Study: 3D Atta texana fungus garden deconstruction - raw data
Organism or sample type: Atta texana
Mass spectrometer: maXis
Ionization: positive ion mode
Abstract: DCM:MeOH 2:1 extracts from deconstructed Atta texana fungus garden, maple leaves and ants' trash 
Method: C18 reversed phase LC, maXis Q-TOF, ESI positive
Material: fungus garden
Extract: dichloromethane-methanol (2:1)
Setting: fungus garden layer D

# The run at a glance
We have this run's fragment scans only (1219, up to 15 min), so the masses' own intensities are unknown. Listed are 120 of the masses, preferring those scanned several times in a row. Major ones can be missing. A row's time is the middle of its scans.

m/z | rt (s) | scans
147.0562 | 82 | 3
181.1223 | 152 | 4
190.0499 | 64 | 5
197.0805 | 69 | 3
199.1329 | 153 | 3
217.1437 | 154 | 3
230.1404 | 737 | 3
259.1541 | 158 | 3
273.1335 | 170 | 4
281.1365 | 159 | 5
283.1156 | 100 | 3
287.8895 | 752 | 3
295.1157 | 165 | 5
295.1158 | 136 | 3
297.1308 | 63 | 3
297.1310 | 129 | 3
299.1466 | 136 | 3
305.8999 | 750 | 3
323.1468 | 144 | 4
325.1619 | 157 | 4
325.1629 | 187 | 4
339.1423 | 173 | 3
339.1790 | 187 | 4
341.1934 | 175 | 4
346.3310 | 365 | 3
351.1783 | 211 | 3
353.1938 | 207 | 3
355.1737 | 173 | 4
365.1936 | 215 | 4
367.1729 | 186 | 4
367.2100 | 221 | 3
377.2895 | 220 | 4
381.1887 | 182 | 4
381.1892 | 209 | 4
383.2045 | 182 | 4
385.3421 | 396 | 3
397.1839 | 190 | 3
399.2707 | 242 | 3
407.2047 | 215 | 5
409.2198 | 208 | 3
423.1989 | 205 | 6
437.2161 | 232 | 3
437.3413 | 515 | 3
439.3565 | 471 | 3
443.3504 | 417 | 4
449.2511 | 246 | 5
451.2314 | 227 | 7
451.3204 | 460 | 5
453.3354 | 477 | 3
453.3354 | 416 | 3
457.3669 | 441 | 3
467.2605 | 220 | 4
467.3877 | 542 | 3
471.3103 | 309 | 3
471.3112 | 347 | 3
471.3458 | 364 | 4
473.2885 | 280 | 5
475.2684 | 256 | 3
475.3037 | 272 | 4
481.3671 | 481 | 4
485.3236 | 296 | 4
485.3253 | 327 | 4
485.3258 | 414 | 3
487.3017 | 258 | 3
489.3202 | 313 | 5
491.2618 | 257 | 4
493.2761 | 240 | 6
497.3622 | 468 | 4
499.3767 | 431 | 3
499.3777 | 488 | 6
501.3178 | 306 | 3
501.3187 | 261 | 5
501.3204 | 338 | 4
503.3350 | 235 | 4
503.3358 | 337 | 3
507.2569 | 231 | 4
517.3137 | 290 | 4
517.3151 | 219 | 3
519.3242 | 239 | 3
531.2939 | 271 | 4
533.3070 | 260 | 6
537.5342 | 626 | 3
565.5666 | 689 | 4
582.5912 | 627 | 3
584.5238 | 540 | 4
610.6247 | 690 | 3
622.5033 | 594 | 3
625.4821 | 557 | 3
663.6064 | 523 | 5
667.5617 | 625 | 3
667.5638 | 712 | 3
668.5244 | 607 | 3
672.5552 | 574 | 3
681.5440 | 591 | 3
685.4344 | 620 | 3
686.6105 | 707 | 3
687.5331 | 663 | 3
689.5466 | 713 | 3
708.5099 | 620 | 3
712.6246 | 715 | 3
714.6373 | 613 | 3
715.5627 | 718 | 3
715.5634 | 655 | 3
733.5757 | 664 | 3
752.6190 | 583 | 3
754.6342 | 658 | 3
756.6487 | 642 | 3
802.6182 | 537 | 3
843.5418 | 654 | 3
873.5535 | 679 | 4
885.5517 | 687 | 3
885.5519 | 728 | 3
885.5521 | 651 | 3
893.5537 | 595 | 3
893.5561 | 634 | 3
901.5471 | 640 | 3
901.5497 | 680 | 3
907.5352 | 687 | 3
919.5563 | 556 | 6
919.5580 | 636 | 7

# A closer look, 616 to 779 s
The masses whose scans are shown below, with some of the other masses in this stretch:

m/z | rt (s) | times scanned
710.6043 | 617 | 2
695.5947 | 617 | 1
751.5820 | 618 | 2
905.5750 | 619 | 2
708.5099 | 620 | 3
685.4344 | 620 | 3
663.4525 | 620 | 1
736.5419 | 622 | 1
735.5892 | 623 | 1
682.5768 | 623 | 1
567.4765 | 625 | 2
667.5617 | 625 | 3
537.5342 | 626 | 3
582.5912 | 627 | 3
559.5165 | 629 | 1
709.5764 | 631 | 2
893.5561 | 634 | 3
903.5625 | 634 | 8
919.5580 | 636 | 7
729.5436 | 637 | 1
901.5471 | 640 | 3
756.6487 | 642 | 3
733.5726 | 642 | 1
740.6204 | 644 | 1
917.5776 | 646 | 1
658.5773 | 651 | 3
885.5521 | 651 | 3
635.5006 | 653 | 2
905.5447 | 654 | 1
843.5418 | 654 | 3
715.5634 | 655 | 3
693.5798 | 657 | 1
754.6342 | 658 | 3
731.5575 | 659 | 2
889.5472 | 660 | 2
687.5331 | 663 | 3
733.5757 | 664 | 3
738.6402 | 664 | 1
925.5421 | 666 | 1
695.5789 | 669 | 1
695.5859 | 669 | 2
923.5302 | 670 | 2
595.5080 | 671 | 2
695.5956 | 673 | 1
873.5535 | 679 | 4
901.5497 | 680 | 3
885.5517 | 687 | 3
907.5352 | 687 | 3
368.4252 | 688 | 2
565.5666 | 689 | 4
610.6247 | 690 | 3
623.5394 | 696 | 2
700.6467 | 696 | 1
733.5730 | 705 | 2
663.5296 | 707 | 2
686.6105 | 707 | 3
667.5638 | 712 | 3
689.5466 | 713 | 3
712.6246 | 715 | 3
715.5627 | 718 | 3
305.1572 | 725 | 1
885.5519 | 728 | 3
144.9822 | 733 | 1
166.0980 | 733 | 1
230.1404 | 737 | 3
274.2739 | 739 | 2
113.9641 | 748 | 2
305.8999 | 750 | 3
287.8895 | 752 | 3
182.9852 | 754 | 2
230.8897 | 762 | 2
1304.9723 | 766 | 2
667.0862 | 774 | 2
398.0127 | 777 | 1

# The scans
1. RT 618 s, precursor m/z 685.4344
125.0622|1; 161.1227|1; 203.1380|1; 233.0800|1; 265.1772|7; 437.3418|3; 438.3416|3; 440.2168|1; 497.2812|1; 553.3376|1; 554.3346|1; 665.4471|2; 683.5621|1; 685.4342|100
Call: The ion is C42H63NaO4P+. This ion alone may not settle the call.

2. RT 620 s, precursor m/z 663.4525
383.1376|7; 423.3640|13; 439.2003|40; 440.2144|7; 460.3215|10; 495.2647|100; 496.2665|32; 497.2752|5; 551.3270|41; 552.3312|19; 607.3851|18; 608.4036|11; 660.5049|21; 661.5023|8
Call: [M+H]+ of C42H63O4P, probably Tris(2,4-di-tert-butylphenyl)phosphate, CC(C)(C)c1ccc(OP(=O)(Oc2ccc(C(C)(C)C)cc2C(C)(C)C)Oc2ccc(C(C)(C)C)cc2C(C)(C)C)c(C(C)(C)C)c1. Class: Organic phosphoric acids and derivatives.
Assigned peaks:
  423.3640 C30H47O+
  495.2647 C30H40O4P+ (C12H24 lost)
  551.3270 C34H48O4P+ (C8H16 lost)
Candidates for C42H63O4P [M+H]+, with the chance of each:
  Tris(2,4-di-tert-butylphenyl)phosphate, CC(C)(C)c1ccc(OP(=O)(Oc2ccc(C(C)(C)C)cc2C(C)(C)C)Oc2ccc(C(C)(C)C)cc2C(C)(C)C)c(C(C)(C)C)c1 0.79
  other 0.21

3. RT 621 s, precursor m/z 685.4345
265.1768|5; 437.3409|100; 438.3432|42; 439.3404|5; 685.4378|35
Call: Appears at about the same time as scan 2, and together they fit one molecule, C42H63O4P, as [M+H]+ there and [M+Na]+ here. So this ion is probably C42H63NaO4P+.

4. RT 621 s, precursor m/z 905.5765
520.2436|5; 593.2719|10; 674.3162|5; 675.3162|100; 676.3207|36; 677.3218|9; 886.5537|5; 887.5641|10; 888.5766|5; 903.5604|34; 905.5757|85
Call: Best ion formula, uncertain: C55H77N4O7+. This ion alone may not settle the call.
Assigned peaks:
  520.2436 C29H34N3O6+
  675.3162 C42H45NO7+•
  887.5641 C55H75N4O6+ (H2O lost)
  905.5757 precursor

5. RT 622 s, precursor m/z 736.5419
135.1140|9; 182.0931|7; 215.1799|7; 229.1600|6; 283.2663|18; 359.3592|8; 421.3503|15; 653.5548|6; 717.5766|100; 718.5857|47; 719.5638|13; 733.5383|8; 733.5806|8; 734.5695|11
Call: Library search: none. No confident formula.

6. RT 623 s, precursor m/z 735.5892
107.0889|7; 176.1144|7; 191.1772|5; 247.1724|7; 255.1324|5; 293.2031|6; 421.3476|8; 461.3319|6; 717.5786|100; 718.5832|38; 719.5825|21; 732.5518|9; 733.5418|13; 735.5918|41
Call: Best ion formula, uncertain: C46H80NaO5+.
Assigned peaks:
  421.3476 C30H45O+
  717.5786 C46H78NaO4+ (H2O lost)
  735.5918 precursor

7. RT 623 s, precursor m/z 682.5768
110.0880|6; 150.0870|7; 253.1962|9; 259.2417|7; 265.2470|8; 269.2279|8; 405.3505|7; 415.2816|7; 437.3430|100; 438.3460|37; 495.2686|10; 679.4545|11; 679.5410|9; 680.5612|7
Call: Best ion formula, uncertain: C44H76NO4+.
Assigned peaks:
  253.1962 C19H25+
  259.2417 C19H31+
  405.3505 C30H45+
  437.3430 C30H45O2+

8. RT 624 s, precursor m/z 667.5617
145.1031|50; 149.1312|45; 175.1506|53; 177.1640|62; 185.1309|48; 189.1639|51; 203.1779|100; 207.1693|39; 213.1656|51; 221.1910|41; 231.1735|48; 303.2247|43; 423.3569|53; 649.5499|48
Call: Best ion formula, uncertain: C44H75O4+. This scan alone may not settle the call.

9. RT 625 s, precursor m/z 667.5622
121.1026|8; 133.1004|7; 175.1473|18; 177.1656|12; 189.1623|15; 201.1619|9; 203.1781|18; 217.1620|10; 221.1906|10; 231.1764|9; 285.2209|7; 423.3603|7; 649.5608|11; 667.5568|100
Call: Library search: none. No confident formula.

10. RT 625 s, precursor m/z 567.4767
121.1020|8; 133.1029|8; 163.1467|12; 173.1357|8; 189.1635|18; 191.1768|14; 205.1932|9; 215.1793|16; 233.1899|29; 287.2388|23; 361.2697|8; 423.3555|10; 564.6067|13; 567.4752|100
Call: Best ion formula, uncertain: C38H63O3+.

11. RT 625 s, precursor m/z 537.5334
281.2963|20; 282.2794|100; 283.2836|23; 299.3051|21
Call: [M+H]+ of C34H68N2O2; a weak lead is N-[2-(hexadecanoylamino)ethyl]hexadecanamide, CCCCCCCCCCCCCCCC(=O)NCCNC(=O)CCCCCCCCCCCCCCC or something close to it. Class: Fatty Acyls.
Assigned peaks:
  281.2963 C18H37N2+
  282.2794 C18H36NO+
  299.3051 C18H39N2O+

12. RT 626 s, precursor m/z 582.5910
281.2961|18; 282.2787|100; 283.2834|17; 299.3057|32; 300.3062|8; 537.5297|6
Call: [M+NH4]+ of C36H72N2O2; probably N-[2-(hexadecanoylamino)ethyl]octadecanamide, CCCCCCCCCCCCCCCCCC(=O)NCCNC(=O)CCCCCCCCCCCCCCC or a near isomer.
Assigned peaks:
  281.2961 C18H37N2+
  282.2787 C18H36NO+
  299.3057 C18H39N2O+

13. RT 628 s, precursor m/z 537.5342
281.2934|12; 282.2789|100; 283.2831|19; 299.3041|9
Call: [M+H]+ of C34H68N2O2; a weak lead is N-[2-(hexadecanoylamino)ethyl]hexadecanamide, CCCCCCCCCCCCCCCC(=O)NCCNC(=O)CCCCCCCCCCCCCCC or something close to it. Class: Fatty Acyls.
Assigned peaks:
  282.2789 C18H36NO+
  299.3041 C18H39N2O+

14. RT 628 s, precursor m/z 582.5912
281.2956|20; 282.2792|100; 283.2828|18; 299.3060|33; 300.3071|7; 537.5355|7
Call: [M+NH4]+ of C36H72N2O2; probably N-[2-(hexadecanoylamino)ethyl]octadecanamide, CCCCCCCCCCCCCCCCCC(=O)NCCNC(=O)CCCCCCCCCCCCCCC or a near isomer.
Assigned peaks:
  281.2956 C18H37N2+
  282.2792 C18H36NO+
  299.3060 C18H39N2O+
  537.5355 C34H69N2O2+ (C2H7N lost)

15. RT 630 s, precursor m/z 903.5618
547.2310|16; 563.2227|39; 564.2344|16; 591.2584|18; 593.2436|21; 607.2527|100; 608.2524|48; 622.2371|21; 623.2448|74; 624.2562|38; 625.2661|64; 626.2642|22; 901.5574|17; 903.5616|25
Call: Best ion formula, uncertain: C55H75N4O7+. Class: Tetrapyrroles and derivatives.
Assigned peaks:
  564.2344 C33H32N4O5+•
  591.2584 C35H35N4O5+
  607.2527 C35H35N4O6+
  608.2524 C36H36N2O7+•
  624.2562 C35H36N4O7+•
  625.2661 C35H37N4O7+

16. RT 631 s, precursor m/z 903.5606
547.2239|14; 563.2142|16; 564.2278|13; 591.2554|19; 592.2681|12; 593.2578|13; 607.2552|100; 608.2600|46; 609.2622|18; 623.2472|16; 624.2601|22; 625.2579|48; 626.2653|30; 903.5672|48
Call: C55H75N4O7+; most likely C55H74N4O7 as [M+H]+. No structure assigned. This scan alone may not settle the call.
Assigned peaks:
  547.2239 C34H31N2O5+
  564.2278 C34H32N2O6+•
  592.2681 C37H38NO6+
  607.2552 C35H35N4O6+
  623.2472 C35H35N4O7+
  624.2601 C35H36N4O7+•
  903.5672 precursor

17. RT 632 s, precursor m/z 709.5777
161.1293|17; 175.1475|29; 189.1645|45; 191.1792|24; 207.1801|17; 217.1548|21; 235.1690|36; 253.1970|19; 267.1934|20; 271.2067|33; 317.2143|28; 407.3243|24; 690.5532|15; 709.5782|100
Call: Best ion formula, uncertain: C46H77O5+. This scan alone may not settle the call.

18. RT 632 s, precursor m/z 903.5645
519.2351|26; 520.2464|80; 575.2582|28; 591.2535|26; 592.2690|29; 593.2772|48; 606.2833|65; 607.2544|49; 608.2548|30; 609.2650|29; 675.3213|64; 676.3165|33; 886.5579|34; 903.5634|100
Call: C55H75N4O7+; most likely C55H74N4O7 as [M+H]+. No structure assigned.
Assigned peaks:
  519.2351 C31H35O7+
  592.2690 C37H38NO6+
  593.2772 C35H37N4O5+
  606.2833 C38H40NO6+
  607.2544 C35H35N4O6+
  675.3213 C42H45NO7+•
  676.3165 C41H44N2O7+•
  886.5579 C55H74N4O6+•
  903.5634 precursor

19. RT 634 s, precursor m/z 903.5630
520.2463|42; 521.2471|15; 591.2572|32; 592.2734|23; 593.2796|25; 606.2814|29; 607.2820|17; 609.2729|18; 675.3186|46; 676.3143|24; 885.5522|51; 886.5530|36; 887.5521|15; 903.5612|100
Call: C55H75N4O7+; most likely C55H74N4O7 as [M+H]+. No structure assigned. Class: Tetrapyrroles and derivatives.
Assigned peaks:
  591.2572 C35H35N4O5+
  593.2796 C37H39NO6+•
  606.2814 C38H40NO6+
  607.2820 C37H39N2O6+
  609.2729 C35H37N4O6+
  675.3186 C40H43N4O6+
  676.3143 C41H44N2O7+•
  885.5522 C55H73N4O6+ (H2O lost)
  903.5612 precursor

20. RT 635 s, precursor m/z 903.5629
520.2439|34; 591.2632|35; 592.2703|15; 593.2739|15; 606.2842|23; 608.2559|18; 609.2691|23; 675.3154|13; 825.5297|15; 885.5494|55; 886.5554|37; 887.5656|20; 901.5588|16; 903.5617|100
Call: C55H75N4O7+; most likely C55H74N4O7 as [M+H]+. No structure assigned. Class: Tetrapyrroles and derivatives.
Assigned peaks:
  520.2439 C29H34N3O6+
  591.2632 C37H37NO6+•
  592.2703 C37H38NO6+
  593.2739 C35H37N4O5+
  606.2842 C38H40NO6+
  609.2691 C35H37N4O6+
  675.3154 C40H43N4O6+
  825.5297 C53H69N4O4+ (C2H6O3 lost)
  885.5494 C55H73N4O6+ (H2O lost)
  886.5554 C55H74N4O6+•

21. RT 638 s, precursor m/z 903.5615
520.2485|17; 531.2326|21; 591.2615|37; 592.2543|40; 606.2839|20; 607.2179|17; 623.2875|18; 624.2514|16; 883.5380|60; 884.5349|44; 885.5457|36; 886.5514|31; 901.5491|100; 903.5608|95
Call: Best ion formula, uncertain: C55H75N4O7+. This scan alone may not settle the call.

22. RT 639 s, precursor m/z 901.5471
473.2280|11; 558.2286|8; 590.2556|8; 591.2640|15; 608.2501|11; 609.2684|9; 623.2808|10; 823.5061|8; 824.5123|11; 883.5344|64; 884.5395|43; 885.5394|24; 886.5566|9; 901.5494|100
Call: Best ion formula, uncertain: C55H73N4O7+. This scan alone may not settle the call.
Assigned peaks:
  558.2286 C36H32NO5+
  590.2556 C37H36NO6+
  591.2640 C37H37NO6+•
  608.2501 C36H36N2O7+•
  609.2684 C35H37N4O6+
  823.5061 C54H67N2O5+ (CH6N2O2 lost)
  824.5123 C54H68N2O5+•
  883.5344 C55H71N4O6+ (H2O lost)
  884.5395 C55H72N4O6+•
  901.5494 precursor

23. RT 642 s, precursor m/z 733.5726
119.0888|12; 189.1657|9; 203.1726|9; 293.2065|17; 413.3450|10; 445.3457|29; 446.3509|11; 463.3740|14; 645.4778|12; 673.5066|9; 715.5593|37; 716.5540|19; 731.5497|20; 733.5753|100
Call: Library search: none. No confident formula.

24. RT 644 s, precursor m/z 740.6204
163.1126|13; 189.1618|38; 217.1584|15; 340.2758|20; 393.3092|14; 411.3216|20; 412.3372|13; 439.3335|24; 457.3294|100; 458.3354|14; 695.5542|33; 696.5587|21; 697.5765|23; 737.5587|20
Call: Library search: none. No confident formula.

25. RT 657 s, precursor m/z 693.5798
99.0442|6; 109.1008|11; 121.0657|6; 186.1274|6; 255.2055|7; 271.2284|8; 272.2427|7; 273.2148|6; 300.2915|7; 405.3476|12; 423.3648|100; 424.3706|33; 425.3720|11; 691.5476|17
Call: Best ion formula, uncertain: C46H77O4+. This ion alone may not settle the call.

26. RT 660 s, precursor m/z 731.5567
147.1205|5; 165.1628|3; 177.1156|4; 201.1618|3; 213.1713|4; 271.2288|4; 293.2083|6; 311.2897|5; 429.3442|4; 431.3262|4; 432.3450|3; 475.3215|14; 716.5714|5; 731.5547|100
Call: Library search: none. No confident formula. Fragments with one fitting formula: 165.1628 C12H21+.

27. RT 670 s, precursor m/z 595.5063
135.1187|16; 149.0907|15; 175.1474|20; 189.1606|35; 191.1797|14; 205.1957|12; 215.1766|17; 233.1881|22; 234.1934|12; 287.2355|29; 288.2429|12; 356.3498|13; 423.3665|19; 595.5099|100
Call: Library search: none. No confident formula.

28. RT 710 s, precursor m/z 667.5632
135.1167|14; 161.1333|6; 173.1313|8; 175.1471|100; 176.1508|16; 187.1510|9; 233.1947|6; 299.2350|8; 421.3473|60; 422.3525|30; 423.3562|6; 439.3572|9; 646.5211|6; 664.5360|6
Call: Best ion formula, uncertain: C44H75O4+.
Assigned peaks:
  161.1333 C12H17+
  175.1471 C13H19+
  421.3473 C30H45O+
  422.3525 C30H46O+•
  439.3572 C30H47O2+

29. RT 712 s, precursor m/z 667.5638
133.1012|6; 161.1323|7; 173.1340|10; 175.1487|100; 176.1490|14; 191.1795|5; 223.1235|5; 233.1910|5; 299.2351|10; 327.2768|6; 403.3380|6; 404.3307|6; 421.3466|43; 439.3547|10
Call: The ion is C44H75O4+.
Assigned peaks:
  161.1323 C12H17+
  175.1487 C13H19+
  191.1795 C14H23+
  233.1910 C16H25O+
  421.3466 C30H45O+
  439.3547 C30H47O2+

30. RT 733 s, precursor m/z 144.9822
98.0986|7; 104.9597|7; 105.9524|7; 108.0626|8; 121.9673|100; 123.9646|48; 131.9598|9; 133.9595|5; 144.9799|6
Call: Likely inorganic or metal-containing ion.

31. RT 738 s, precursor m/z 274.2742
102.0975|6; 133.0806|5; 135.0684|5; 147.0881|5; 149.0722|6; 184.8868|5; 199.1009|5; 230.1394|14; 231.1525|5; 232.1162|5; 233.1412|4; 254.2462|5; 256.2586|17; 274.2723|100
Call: The ion is C16H36NO2+. This scan alone may not settle the call.

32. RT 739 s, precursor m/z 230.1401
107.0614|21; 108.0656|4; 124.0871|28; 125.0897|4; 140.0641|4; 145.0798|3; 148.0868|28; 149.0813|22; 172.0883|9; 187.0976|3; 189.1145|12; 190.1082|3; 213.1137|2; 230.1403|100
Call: The ion is C12H16N5+. Class: Diazines. This scan alone may not settle the call.
Assigned peaks:
  124.0871 C6H10N3+ (C6H6N2 lost)
  148.0868 C8H10N3+ (C4H6N2 lost)
  149.0813 C7H9N4+ (C5H7N lost)
  187.0976 C10H11N4+ (C2H5N lost)
  190.1082 C9H12N5+ (C3H4 lost)
  213.1137 C12H13N4+ (NH3 lost)
  230.1403 precursor

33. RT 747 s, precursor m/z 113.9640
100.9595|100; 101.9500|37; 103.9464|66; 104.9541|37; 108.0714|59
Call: Likely inorganic or metal-containing ion.

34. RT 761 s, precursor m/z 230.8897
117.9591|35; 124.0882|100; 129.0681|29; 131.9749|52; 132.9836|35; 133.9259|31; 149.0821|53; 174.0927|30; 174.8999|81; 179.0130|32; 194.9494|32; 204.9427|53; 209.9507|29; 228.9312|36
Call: Best ion formula, uncertain: C4HBrNaO5+.

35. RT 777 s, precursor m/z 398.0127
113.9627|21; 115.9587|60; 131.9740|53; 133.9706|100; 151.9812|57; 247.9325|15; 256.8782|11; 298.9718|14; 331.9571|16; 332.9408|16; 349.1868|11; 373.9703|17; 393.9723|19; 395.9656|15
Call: Likely inorganic or metal-containing ion.

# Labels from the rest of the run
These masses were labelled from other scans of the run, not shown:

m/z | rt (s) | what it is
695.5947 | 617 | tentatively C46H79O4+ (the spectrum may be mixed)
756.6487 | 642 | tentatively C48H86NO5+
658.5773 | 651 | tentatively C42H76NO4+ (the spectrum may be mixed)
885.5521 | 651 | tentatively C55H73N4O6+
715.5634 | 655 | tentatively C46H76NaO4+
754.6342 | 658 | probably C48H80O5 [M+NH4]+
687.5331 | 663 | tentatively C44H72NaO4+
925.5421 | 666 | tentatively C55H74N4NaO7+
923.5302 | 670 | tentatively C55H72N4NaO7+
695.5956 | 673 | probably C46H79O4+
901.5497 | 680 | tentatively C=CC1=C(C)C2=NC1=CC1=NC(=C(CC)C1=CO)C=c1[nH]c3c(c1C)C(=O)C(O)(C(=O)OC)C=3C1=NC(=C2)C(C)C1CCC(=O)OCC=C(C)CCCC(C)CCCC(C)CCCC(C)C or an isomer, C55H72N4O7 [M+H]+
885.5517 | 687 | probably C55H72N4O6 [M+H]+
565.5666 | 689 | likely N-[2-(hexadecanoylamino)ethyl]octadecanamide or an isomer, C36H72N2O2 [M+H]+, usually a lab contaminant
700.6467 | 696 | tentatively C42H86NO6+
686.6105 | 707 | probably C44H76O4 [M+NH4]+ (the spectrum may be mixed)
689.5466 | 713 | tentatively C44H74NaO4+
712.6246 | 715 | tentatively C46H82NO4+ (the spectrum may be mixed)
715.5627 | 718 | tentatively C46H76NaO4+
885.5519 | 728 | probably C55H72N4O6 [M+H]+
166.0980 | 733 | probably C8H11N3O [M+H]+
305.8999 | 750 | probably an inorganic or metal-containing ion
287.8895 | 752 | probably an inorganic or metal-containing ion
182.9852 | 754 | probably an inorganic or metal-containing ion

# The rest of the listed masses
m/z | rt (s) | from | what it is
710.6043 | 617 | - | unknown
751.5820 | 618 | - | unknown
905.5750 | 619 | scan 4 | tentatively C55H77N4O7+
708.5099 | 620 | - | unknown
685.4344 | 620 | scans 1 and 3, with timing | probably [M+Na]+ of the molecule that gives 663.4525 (likely Tris(2,4-di-tert-butylphenyl)phosphate), usually a lab contaminant
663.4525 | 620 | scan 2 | likely Tris(2,4-di-tert-butylphenyl)phosphate, C42H63O4P [M+H]+, usually a lab contaminant
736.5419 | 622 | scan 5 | unknown
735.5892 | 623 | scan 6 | tentatively C46H80NaO5+
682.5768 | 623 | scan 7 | tentatively C44H76NO4+
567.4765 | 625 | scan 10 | tentatively C38H63O3+
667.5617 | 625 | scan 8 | tentatively C44H75O4+
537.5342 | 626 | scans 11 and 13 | tentatively N-[2-(hexadecanoylamino)ethyl]hexadecanamide or an isomer, C34H68N2O2 [M+H]+, usually a lab contaminant
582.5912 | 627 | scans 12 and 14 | likely N-[2-(hexadecanoylamino)ethyl]octadecanamide or an isomer, C36H72N2O2 [M+NH4]+, usually a lab contaminant
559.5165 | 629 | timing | probably [M+Na]+ of the molecule that gives 537.5342 (tentatively N-[2-(hexadecanoylamino)ethyl]hexadecanamide or an isomer), usually a lab contaminant
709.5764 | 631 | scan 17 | tentatively C46H77O5+
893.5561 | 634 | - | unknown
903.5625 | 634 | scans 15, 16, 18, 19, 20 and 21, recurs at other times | probably C55H74N4O7 [M+H]+ (perhaps background, or a peak's tail)
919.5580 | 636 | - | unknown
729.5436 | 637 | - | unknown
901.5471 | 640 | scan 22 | tentatively C55H73N4O7+
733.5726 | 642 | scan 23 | unknown
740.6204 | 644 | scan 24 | unknown
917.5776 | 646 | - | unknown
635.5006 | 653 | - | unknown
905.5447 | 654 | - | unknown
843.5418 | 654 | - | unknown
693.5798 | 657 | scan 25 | tentatively C46H77O4+
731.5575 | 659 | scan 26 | unknown
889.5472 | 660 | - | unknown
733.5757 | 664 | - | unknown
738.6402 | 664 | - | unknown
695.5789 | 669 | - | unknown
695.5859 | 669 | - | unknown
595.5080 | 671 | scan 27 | unknown
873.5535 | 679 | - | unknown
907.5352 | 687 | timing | probably [M+Na]+ of the molecule that gives 885.5517 (C55H72N4O6)
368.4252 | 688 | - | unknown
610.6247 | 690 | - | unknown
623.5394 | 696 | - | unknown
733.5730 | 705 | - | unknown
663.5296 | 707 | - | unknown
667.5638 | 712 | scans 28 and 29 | tentatively C44H75O4+
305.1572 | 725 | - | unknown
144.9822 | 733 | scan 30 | probably an inorganic or metal-containing ion
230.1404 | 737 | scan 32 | probably C12H16N5+
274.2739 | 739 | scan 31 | probably C16H36NO2+
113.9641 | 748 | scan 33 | probably an inorganic or metal-containing ion
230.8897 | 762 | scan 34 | tentatively C4HBrNaO5+
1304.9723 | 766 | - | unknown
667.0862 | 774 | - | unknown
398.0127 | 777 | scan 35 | probably an inorganic or metal-containing ion

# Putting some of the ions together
- At 620 s, 2 masses probably come from one molecule, likely Tris(2,4-di-tert-butylphenyl)phosphate (C42H63O4P), usually a lab contaminant: 663.4525 [M+H]+ and 685.4344 [M+Na]+.
- At 626 s, 2 masses probably come from one molecule, tentatively N-[2-(hexadecanoylamino)ethyl]hexadecanamide or an isomer (C34H68N2O2), usually a lab contaminant: 537.5342 [M+H]+ and 559.5165 [M+Na]+.
- At 687 s, 2 masses probably come from one molecule, C55H72N4O6: 885.5517 [M+H]+ and 907.5352 [M+Na]+.